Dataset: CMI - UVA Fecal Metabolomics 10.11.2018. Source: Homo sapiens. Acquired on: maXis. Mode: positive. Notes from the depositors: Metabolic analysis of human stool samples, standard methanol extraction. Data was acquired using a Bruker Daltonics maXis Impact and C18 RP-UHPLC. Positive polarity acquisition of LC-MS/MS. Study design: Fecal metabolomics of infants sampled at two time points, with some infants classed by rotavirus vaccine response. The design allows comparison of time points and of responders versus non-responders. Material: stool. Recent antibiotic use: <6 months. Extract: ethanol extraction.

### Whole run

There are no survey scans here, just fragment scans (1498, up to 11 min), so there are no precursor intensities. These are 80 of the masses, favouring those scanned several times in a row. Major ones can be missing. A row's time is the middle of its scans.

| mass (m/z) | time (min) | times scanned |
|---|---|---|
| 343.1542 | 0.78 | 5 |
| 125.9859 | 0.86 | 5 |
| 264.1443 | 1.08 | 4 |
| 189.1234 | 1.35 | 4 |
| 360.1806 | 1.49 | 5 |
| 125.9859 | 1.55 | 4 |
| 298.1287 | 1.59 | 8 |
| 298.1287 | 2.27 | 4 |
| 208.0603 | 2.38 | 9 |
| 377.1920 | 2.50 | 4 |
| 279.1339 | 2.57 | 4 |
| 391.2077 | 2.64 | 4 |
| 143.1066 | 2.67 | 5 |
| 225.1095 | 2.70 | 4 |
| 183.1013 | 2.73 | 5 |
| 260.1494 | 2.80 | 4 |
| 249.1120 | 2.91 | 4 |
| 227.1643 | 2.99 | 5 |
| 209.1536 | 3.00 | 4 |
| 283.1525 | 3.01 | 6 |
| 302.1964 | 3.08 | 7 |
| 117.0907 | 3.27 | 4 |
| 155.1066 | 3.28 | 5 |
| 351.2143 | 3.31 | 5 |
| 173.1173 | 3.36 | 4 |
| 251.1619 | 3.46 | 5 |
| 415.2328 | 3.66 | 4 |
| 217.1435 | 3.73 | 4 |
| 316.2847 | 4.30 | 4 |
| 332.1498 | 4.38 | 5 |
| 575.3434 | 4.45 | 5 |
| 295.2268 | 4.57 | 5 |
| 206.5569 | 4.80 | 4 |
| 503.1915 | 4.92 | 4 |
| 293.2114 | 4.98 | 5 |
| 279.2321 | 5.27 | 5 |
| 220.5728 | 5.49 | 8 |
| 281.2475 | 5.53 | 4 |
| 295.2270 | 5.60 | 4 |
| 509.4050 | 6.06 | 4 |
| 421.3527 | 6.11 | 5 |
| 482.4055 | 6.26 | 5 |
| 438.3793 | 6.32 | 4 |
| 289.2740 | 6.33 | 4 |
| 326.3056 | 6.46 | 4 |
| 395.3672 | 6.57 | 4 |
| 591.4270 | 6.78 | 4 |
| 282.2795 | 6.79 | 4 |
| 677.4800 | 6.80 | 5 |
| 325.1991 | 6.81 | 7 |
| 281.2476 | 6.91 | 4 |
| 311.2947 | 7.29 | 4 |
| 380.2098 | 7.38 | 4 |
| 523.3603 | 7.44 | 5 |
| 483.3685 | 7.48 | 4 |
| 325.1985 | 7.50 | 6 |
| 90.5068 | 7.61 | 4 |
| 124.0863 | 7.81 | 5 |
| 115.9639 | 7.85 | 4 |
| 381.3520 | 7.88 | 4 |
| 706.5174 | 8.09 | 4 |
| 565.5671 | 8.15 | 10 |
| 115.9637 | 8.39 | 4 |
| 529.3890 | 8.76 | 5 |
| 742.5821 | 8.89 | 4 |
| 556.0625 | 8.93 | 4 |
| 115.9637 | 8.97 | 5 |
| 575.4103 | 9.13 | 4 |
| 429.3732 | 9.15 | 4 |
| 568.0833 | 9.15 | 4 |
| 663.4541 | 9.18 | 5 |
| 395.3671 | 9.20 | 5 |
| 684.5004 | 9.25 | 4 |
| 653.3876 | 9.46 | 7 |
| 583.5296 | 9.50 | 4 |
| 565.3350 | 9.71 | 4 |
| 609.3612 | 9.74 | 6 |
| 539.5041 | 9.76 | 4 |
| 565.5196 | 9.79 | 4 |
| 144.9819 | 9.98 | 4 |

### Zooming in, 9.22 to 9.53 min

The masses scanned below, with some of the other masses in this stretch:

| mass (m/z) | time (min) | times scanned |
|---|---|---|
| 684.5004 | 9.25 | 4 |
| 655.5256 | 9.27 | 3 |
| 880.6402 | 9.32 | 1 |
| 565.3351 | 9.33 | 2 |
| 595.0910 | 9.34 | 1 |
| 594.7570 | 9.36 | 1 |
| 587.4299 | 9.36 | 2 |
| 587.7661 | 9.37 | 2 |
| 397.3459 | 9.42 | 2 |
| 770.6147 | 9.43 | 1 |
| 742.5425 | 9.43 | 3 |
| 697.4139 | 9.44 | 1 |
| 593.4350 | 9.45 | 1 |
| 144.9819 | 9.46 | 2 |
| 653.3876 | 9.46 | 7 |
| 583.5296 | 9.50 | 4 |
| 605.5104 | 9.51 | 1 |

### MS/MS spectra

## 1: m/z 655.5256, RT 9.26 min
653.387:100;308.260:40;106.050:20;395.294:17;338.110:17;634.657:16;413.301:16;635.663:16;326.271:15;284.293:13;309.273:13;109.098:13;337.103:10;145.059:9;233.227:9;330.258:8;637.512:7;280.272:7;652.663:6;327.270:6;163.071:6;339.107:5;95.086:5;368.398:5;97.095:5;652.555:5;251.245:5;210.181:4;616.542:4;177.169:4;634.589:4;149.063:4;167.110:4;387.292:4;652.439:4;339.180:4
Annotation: Likely formula C37H70N2O7 ([M+H]+, ion C37H71N2O7+).

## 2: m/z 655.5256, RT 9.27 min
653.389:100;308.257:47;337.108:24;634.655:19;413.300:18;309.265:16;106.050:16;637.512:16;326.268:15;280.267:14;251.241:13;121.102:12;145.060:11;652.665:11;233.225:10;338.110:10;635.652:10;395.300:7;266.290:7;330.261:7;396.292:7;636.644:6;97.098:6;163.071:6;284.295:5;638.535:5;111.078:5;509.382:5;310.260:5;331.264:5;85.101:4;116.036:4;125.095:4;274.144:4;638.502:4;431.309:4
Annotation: Ion formula probably C37H71N2O7+. A better scan would help confirm this.

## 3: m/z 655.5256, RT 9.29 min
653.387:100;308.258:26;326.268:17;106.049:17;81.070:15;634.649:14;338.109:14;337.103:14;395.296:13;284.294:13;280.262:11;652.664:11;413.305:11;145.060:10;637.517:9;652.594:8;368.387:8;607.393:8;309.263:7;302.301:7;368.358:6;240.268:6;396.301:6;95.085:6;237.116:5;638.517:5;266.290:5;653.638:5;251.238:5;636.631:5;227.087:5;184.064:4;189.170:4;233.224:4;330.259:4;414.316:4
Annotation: Likely formula C37H70N2O7 ([M+H]+, ion C37H71N2O7+).

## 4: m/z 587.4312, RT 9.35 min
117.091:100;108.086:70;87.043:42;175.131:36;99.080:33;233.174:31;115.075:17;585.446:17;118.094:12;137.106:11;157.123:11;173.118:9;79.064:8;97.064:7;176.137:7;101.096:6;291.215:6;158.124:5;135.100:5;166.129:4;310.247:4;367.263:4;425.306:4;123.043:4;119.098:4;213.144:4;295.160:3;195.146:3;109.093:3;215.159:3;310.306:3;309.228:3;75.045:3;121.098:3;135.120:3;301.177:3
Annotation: Fragments with one fitting formula: 117.091 C6H13O2+, 115.075 C6H11O2+, 101.096 C6H13O+.

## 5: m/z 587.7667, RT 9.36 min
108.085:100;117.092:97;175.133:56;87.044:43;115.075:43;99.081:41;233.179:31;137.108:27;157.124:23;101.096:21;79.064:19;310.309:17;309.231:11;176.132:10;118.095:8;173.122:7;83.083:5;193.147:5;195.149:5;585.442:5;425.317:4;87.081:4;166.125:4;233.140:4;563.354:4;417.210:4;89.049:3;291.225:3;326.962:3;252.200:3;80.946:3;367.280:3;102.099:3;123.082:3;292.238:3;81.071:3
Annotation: Fragments with one fitting formula: 137.108 C8H13N2+, 115.075 C6H11O2+, 101.096 C6H13O+, 87.044 C4H7O2+.

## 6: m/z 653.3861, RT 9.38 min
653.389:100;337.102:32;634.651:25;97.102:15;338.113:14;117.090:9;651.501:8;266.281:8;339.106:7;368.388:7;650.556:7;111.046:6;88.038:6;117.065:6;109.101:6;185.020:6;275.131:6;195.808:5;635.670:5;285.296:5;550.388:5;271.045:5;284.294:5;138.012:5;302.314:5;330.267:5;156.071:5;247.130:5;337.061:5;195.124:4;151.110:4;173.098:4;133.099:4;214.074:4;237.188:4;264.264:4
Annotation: Fragments with one fitting formula: 117.065 C4H9N2O2+, 109.101 C8H13+.

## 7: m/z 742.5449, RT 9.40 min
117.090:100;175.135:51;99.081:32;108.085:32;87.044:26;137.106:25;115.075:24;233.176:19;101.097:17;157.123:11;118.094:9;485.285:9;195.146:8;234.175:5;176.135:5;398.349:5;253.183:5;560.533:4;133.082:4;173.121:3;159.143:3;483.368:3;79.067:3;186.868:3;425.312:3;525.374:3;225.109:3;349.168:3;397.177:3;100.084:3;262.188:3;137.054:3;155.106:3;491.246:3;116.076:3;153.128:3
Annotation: Fragments with one fitting formula: 117.090 C6H13O2+, 115.075 C6H11O2+, 87.044 C4H7O2+.

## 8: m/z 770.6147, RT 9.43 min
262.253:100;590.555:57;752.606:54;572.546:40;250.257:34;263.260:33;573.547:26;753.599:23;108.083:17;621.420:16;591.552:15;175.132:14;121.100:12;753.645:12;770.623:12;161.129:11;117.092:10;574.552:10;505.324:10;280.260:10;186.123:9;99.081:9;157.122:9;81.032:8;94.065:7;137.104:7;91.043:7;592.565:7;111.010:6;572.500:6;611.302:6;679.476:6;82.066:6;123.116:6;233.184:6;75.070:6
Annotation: The ion is C44H84NO9+. A better scan would help confirm this.

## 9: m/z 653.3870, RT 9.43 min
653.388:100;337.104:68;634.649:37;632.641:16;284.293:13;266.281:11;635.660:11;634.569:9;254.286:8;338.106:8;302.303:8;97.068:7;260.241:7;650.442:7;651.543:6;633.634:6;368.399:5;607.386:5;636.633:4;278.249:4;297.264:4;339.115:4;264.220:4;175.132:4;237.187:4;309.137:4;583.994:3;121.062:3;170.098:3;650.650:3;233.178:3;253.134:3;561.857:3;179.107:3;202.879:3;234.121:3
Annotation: Ion formula probably C35H57O11+. A better scan would help confirm this.

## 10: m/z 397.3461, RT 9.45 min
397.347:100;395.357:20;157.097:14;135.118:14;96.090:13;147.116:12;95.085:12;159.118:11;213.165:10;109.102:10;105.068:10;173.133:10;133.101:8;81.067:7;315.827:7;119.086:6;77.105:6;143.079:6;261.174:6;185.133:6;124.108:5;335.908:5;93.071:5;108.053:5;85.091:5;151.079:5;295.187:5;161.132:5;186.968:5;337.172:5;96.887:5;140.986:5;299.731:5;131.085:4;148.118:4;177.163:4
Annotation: The ion is C28H45O+.

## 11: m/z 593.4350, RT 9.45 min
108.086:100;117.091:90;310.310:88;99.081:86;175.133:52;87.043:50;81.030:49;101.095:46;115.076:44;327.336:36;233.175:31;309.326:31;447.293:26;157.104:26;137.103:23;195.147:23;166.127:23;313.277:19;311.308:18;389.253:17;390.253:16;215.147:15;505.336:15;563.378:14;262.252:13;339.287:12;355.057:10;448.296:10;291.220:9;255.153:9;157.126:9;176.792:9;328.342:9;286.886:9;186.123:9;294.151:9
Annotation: Fragments with one fitting formula: 117.091 C6H13O2+, 99.081 C6H11O+.

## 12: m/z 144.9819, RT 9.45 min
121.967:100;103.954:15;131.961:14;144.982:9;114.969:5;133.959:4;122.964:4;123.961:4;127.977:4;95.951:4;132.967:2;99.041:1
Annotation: Likely inorganic or metal-containing ion.

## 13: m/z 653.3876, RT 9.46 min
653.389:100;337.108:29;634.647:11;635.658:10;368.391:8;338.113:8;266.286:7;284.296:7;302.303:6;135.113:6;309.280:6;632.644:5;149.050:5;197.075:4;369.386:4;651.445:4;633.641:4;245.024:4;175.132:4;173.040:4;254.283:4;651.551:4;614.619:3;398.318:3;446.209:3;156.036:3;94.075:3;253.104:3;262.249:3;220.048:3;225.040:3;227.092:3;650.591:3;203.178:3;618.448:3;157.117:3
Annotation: Ion formula probably C35H57O11+. A better scan would help confirm this.

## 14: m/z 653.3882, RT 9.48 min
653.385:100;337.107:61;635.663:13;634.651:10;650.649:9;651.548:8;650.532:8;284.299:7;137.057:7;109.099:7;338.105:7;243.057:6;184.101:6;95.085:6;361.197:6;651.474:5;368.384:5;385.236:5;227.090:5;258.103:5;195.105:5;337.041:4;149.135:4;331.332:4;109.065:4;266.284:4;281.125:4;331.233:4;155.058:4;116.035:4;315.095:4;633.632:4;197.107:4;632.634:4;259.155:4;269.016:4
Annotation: Ion formula probably C35H57O11+. A better scan would help confirm this.

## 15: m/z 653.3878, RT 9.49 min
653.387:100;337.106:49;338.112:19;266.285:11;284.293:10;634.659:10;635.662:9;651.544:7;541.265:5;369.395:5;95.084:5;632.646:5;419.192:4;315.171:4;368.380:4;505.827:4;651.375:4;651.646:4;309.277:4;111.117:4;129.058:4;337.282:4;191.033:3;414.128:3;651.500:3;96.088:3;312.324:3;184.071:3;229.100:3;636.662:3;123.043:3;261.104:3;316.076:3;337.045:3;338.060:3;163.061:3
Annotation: Ion formula probably C35H57O11+. A better scan would help confirm this.

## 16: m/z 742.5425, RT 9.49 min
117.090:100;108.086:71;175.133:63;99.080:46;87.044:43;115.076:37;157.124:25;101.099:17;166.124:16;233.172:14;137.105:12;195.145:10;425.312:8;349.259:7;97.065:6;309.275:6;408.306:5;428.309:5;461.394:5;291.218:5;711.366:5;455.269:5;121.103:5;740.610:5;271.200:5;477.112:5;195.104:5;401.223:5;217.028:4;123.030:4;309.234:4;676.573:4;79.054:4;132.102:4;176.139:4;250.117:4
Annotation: Fragments with one fitting formula: 115.076 C6H11O2+, 99.080 C6H11O+, 97.065 C6H9O+, 87.044 C4H7O2+.

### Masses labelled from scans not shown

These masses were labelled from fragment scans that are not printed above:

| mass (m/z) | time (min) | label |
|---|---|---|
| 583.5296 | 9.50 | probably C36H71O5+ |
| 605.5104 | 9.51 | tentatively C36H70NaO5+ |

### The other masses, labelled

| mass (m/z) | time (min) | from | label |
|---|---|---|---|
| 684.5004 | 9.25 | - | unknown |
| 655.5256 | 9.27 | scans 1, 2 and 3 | probably C37H70N2O7 [M+H]+ |
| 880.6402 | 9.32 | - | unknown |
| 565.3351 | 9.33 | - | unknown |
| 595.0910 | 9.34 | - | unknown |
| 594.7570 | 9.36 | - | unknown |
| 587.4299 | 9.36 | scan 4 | unknown |
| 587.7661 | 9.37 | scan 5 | unknown |
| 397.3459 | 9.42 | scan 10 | probably C28H45O+ |
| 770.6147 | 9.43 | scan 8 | probably C44H84NO9+ |
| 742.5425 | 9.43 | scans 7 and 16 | unknown |
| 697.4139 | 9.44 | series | probably a PEG-type polymer or detergent, in a series with steps of C2H4O |
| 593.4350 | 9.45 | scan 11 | unknown |
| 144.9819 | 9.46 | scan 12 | probably an inorganic or metal-containing ion |
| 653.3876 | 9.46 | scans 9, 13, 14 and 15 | tentatively C35H57O11+, in a PEG-type series, so probably a contaminant |